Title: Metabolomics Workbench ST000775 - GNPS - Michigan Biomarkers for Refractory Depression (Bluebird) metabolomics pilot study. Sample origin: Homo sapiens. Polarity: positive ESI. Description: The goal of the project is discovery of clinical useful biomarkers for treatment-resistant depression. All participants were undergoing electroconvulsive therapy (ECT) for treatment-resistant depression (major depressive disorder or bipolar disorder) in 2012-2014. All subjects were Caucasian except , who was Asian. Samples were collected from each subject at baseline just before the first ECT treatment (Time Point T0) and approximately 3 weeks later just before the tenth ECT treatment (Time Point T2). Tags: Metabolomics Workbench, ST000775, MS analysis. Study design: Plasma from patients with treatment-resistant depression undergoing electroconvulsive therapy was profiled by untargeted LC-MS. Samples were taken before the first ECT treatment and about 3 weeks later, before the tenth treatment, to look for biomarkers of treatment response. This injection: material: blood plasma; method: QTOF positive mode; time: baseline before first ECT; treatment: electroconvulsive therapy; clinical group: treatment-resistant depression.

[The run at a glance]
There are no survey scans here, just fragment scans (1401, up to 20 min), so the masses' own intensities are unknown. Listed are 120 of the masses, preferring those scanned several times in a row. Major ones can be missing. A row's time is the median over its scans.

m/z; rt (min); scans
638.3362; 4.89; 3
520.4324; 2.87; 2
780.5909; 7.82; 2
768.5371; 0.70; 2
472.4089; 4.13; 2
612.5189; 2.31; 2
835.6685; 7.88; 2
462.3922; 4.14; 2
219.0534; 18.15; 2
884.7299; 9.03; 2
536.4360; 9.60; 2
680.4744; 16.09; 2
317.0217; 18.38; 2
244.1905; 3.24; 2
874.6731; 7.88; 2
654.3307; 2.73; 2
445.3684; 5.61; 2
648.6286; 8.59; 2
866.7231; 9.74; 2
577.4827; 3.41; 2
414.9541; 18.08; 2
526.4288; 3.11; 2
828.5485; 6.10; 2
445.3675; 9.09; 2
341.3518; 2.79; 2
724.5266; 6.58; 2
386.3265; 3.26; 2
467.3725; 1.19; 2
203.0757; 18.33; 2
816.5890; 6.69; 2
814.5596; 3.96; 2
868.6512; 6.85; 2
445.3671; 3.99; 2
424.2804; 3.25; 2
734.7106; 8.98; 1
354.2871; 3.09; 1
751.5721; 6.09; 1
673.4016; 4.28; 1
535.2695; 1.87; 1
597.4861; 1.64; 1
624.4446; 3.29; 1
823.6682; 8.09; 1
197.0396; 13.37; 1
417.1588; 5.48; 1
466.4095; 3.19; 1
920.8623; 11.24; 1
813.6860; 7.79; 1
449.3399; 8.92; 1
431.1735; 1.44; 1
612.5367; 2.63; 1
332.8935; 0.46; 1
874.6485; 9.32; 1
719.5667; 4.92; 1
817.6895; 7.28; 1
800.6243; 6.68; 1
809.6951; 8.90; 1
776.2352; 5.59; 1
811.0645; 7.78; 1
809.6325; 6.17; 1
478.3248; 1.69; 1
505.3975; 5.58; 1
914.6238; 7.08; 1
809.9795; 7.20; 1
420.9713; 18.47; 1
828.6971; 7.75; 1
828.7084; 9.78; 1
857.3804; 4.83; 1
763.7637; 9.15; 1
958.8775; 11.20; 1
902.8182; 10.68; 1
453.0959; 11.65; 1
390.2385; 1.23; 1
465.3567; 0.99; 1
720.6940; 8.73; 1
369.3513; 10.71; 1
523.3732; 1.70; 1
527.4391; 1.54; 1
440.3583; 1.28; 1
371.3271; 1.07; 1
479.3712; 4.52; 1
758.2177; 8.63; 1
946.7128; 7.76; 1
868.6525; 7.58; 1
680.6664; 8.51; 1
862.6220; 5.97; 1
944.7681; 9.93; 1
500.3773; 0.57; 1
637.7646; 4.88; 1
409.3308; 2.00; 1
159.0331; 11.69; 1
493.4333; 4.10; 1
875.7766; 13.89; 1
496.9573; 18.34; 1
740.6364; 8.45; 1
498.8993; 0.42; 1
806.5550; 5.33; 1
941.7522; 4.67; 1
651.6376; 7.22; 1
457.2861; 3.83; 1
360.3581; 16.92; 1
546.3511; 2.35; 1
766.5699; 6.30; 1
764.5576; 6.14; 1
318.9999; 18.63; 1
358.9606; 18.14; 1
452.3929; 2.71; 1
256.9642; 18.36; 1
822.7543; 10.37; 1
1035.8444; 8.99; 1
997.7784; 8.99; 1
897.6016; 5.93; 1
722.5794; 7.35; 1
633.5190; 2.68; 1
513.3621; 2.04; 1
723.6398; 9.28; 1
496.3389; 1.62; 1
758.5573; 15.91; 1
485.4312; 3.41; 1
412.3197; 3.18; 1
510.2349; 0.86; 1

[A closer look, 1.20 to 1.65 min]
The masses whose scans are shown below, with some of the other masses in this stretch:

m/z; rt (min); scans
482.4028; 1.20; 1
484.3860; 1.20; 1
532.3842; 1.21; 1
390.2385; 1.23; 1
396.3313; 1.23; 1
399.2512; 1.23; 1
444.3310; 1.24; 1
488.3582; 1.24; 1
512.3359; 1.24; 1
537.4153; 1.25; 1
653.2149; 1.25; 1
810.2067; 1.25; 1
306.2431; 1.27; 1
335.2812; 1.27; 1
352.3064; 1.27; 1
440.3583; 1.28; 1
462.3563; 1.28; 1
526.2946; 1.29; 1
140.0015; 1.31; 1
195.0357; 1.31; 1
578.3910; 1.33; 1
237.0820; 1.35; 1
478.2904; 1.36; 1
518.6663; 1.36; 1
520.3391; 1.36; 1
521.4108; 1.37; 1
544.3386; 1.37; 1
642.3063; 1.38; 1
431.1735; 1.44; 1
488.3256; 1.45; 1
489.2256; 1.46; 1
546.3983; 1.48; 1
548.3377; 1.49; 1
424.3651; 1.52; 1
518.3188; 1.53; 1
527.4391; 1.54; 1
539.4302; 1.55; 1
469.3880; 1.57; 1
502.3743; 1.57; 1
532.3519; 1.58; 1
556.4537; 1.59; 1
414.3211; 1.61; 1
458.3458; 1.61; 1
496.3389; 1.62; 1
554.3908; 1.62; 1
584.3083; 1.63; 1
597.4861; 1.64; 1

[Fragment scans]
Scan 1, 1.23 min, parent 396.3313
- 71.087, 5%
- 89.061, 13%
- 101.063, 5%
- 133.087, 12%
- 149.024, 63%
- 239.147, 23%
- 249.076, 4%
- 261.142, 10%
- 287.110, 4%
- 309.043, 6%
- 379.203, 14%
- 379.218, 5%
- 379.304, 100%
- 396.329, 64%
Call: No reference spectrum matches. No formula scored well. Losses from the precursor: NH3 to 379.304. Low-mass fragments fit 89.061 C4H9O2+.

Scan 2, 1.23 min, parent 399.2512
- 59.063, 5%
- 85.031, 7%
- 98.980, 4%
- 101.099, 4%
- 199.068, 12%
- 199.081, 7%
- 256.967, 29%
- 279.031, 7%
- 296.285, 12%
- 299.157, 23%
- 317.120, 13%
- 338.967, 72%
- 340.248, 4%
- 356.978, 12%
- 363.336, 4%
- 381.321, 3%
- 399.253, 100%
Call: Composition C18H40O7P+; not identified further. This scan alone may not settle the call.

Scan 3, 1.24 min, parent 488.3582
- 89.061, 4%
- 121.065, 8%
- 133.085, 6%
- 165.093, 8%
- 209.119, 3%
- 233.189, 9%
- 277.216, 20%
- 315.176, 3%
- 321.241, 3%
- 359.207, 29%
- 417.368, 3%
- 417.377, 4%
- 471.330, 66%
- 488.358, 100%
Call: Likely CC(C)(C)CC(C)(C)c1ccc(OCCOCCOCCOCCOCCOCCO)cc1 (C26H46O7, [M+NH4]+). Likely class: Benzene and substituted derivatives.
Peak formulas, by exact mass:
- 488.358: C26H50NO7+ (precursor)
- 471.330: C26H47O7+ (NH3 lost)
- 359.207: C18H31O7+ from *c1ccc(OCCOCCOCCOCCOCCOCCO)cc1
- 233.189: C16H25O+ from *CCOc1ccc(C(C)(C)CC(C)(C)C)cc1
- 209.119: C12H17O3+
- 165.093: C10H13O2+
- 121.065: C8H9O+
Structure candidates for C26H46O7 [M+NH4]+, most likely first:
- CC(C)(C)CC(C)(C)c1ccc(OCCOCCOCCOCCOCCOCCO)cc1: 78%
- not listed: 22%

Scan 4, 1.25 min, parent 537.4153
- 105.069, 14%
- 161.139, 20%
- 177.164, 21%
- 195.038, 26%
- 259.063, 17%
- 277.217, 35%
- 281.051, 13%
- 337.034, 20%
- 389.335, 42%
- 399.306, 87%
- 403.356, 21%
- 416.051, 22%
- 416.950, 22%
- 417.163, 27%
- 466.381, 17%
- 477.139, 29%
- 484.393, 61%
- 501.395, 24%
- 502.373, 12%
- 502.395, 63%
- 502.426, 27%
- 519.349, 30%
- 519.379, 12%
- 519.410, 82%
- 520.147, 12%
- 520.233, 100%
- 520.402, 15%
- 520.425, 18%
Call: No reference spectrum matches. No formula scored well. Losses from the precursor: 2 H2O to 501.395. Low-mass fragments fit 161.139 C6H17N4O+.

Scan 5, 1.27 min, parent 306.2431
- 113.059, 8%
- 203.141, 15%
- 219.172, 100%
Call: Composition C19H32NO2+; not identified further. This scan alone may not settle the call.

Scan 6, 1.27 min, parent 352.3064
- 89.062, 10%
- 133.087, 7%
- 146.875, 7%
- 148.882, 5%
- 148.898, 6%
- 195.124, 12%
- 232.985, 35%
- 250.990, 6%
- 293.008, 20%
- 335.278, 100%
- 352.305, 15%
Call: Ion formula probably C18H42NO5+. This spectrum alone may not be enough to confirm it.
Peak formulas, by exact mass:
- 352.305: C18H42NO5+ (precursor)
- 335.278: C18H39O5+ (NH3 lost)
- 195.124: C8H19O5+
Structure candidates for C18H38O5 [M+NH4]+, most likely first:
- 2-[2-[2-(2-decoxyethoxy)ethoxy]ethoxy]ethanol, CCCCCCCCCCOCCOCCOCCOCCO: 14%
- 2-[2-[2-(2-decan-2-yloxyethoxy)ethoxy]ethoxy]ethanol, CCCCCCCCC(C)OCCOCCOCCOCCO: 8%
- not listed: 78%

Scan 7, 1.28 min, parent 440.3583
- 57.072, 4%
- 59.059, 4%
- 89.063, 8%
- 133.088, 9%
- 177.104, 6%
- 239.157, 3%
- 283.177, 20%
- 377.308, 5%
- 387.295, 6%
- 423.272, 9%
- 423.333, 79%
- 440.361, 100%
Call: Likely formula C22H46O7 ([M+NH4]+, ion C22H50NO7+). This scan alone may not settle the call.
Peak formulas, by exact mass:
- 440.361: C22H50NO7+ (precursor)
- 423.333: C22H47O7+ (NH3 lost)
- 283.177: C12H27O7+
Structure candidates for C22H46O7 [M+NH4]+, most likely first:
- CCCCCCCCCCOCCOCCOCCOCCOCCOCCO: 44%
- CC(C)CCCCCCCOCCOCCOCCOCCOCCOCCO: 4%
- not listed: 52%

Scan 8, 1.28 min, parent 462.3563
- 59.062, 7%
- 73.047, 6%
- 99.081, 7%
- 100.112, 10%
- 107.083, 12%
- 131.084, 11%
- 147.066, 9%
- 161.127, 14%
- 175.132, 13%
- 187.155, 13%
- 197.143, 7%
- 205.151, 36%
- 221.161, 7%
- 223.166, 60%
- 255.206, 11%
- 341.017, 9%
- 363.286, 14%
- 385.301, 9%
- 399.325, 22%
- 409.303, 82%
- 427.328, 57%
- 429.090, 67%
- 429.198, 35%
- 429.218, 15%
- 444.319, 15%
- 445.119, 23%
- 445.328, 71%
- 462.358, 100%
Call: Ion formula probably C28H48NO4+. Much of the strong signal is not assigned to this ion.

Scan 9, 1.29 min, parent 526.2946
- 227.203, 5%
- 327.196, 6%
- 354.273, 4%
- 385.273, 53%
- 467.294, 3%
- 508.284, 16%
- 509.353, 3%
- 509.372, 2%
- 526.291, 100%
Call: Lipid: LPE 22:6 (C27H44NO7P, [M+H]+).
Peak formulas, by exact mass:
- 526.291: C27H45NO7P+ (precursor)
- 508.284: C27H43NO6P+ (H2O lost)
- 467.294: C26H44O5P+ (CHNO2 lost)
- 227.203: C14H27O2+

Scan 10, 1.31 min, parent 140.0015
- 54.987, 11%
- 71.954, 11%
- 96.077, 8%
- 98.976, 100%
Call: Likely inorganic or metal-containing ion.

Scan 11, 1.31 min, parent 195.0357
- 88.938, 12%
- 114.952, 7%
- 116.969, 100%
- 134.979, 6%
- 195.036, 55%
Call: Likely inorganic or metal-containing ion.

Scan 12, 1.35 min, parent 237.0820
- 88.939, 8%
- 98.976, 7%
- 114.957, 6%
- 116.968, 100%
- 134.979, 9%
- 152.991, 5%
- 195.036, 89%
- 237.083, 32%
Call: Likely inorganic or metal-containing ion.

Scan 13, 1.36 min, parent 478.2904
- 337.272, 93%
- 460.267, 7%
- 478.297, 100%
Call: LPE 18:2, C23H44NO7P, [M+H]+; lysophosphatidylethanolamine by its class-specific fragments.
Peak formulas, by exact mass:
- 478.297: C23H45NO7P+ (precursor)
- 337.272: C21H37O3+

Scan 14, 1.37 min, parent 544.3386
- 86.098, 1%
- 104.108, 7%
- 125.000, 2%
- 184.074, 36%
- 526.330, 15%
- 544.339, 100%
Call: Level 3: LPC 20:4 | C28H50NO7P | [M+H]+.
Peak formulas, by exact mass:
- 544.339: C28H51NO7P+ (precursor)
- 526.330: C28H49NO6P+ (H2O lost)
- 184.074: C5H15NO4P+
- 125.000: C2H6O4P+
- 104.108: C5H14NO+
- 86.098: C5H12N+

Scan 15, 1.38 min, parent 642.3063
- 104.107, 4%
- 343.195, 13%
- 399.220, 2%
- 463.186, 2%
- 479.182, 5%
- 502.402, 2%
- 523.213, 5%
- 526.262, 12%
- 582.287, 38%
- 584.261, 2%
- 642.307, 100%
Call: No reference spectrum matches. No formula scored well. Losses from the precursor: C2H4O2 to 582.287. Low-mass fragments fit 104.107 C5H14NO+.

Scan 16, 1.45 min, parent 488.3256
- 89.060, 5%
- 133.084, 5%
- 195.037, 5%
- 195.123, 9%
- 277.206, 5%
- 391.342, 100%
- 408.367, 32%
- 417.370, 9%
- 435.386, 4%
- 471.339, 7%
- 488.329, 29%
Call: Tentatively CCCCCCCCCCCCCCOCCOCCOCCOCCOS(=O)(=O)O or a related isomer (C22H46O8S, [M+NH4]+).
Peak formulas, by exact mass:
- 488.329: C22H50NO8S+ (precursor)
- 391.342: C22H47O5+ (H3NO3S lost)
- 195.123: C8H19O5+
- 89.060: C4H9O2+

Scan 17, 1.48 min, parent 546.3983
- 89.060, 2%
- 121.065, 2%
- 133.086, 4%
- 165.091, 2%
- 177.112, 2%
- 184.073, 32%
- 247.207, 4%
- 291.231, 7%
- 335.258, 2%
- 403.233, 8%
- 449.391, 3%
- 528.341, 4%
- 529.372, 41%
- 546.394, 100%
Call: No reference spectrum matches. No formula scored well. Losses from the precursor: NH3 to 529.372. Low-mass fragments fit 89.060 C4H9O2+.

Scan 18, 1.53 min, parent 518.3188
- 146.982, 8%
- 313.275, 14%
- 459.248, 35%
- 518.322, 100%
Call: A weak lead: LPC 16:0, C24H50NO7P, [M+Na]+.
Peak formulas, by exact mass:
- 518.322: C24H50NNaO7P+ (precursor)
- 459.248: C21H41NaO7P+ (C3H9N lost)
- 313.275: C19H37O3+
- 146.982: C2H5NaO4P+

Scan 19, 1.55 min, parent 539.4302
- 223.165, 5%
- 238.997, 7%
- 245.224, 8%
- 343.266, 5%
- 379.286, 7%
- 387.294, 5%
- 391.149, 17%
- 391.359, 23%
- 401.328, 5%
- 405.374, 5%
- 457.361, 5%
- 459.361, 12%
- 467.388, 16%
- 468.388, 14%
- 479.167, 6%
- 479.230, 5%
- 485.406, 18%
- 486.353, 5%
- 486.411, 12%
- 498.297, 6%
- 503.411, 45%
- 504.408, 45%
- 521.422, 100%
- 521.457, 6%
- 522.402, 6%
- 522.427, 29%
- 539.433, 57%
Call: Ion formula probably C32H59O6+.
Peak formulas, by exact mass:
- 539.433: C32H59O6+ (precursor)
- 521.422: C32H57O5+ (H2O lost)
- 503.411: C32H55O4+ (2 H2O lost)
- 486.411: C32H54O3+•
- 467.388: C32H51O2+
- 405.374: C27H49O2+
- 401.328: C23H45O5+
- 391.359: C26H47O2+
- 379.286: C23H39O4+
Structure candidates for C32H58O6 [M+H]+, most likely first:
- 13,20-dioxodotriacontanedioic acid, O=C(O)CCCCCCCCCCCC(=O)CCCCCCC(=O)CCCCCCCCCCCC(=O)O: 10%
- not listed: 90%

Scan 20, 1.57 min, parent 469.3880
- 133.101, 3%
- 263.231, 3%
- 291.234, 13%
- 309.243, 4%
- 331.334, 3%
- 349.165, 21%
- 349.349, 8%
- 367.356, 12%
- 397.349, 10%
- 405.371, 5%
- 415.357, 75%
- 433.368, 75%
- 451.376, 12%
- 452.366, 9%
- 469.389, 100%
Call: Likely formula C28H52O5 ([M+H]+, ion C28H53O5+).
Peak formulas, by exact mass:
- 469.389: C28H53O5+ (precursor)
- 433.368: C28H49O3+ (2 H2O lost)
- 415.357: C28H47O2+ (3 H2O lost)
- 405.371: C27H49O2+ (CH2O2 + H2O lost)
- 397.349: C28H45O+
- 367.356: C24H47O2+
- 349.349: C24H45O+
- 309.243: C19H33O3+
- 133.101: C10H13+

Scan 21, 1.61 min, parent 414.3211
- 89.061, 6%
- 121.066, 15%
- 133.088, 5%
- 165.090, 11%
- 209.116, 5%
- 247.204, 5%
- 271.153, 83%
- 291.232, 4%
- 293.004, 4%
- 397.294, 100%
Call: Likely formula C23H40O5 ([M+NH4]+, ion C23H44NO5+).
Peak formulas, by exact mass:
- 397.294: C23H41O5+ (NH3 lost)
- 271.153: C14H23O5+
- 121.066: C8H9O+

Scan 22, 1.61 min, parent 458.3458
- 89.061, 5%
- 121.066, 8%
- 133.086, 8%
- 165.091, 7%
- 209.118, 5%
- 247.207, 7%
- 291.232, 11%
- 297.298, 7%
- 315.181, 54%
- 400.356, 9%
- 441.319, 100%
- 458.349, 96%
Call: Likely formula C25H44O6 ([M+NH4]+, ion C25H48NO6+). Likely class: Benzene and substituted derivatives.
Peak formulas, by exact mass:
- 458.349: C25H48NO6+ (precursor)
- 441.319: C25H45O6+ (NH3 lost)
- 315.181: C16H27O6+
- 247.207: C17H27O+
- 209.118: C12H17O3+
- 165.091: C10H13O2+
- 121.066: C8H9O+
Structure candidates for C25H44O6 [M+NH4]+, most likely first:
- CCCCCCC(C)(C)c1ccc(OCCOCCOCCOCCOCCO)cc1: 50%
- CCCCCCCCCc1ccc(OCCOCCOCCOCCOCCO)cc1: 6%
- CCC(C)CCC(CC)c1ccc(OCCOCCOCCOCCOCCO)cc1: 4%
- CCCCCC(C)(CC)c1ccc(OCCOCCOCCOCCOCCO)cc1: 4%
- not listed: 36%

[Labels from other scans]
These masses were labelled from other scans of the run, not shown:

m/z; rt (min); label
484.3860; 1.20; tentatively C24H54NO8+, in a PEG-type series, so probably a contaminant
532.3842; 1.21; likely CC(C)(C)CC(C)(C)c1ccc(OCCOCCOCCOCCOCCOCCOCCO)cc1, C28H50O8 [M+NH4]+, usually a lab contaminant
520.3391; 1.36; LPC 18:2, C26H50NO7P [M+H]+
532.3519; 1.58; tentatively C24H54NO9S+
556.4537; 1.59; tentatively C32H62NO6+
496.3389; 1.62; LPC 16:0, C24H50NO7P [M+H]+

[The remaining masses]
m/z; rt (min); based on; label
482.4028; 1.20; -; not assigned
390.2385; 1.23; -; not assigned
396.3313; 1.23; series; likely an ethoxylated polymer, in a series 44.026 Da apart in neutral mass
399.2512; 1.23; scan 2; probably C18H40O7P+
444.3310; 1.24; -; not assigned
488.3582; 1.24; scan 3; likely CC(C)(C)CC(C)(C)c1ccc(OCCOCCOCCOCCOCCOCCO)cc1, C26H46O7 [M+NH4]+, usually a lab contaminant
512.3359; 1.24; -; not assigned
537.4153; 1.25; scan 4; not assigned
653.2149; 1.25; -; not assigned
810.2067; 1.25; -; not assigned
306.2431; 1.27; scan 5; probably C19H32NO2+
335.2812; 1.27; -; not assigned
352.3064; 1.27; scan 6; tentatively C18H42NO5+, in a PEG-type series, so probably a contaminant
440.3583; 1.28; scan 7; probably C22H46O7 [M+NH4]+, in a PEG-type series, so probably a contaminant
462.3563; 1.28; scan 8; tentatively C28H48NO4+ (the spectrum may be mixed)
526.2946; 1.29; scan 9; LPE 22:6, C27H44NO7P [M+H]+
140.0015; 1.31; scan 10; probably an inorganic or metal-containing ion
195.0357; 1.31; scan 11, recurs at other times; probably an inorganic or metal-containing ion (perhaps background, or a peak's tail)
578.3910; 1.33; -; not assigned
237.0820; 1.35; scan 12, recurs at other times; probably an inorganic or metal-containing ion (perhaps background, or a peak's tail)
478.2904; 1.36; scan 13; LPE 18:2, C23H44NO7P [M+H]+
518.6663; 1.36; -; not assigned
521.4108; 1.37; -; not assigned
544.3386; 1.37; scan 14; LPC 20:4, C28H50NO7P [M+H]+
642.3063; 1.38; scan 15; not assigned
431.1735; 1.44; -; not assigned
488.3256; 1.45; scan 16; tentatively CCCCCCCCCCCCCCOCCOCCOCCOCCOS(=O)(=O)O or an isomer, C22H46O8S [M+NH4]+, usually a lab contaminant
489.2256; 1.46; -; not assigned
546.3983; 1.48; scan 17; not assigned
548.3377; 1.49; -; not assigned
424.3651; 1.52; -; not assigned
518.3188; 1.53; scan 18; tentatively LPC 16:0, C24H50NO7P [M+Na]+
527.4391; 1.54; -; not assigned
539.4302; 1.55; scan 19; tentatively C32H59O6+
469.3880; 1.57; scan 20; probably C28H52O5 [M+H]+
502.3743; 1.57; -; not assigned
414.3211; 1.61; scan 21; probably C23H40O5 [M+NH4]+
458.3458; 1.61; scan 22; probably C25H44O6 [M+NH4]+
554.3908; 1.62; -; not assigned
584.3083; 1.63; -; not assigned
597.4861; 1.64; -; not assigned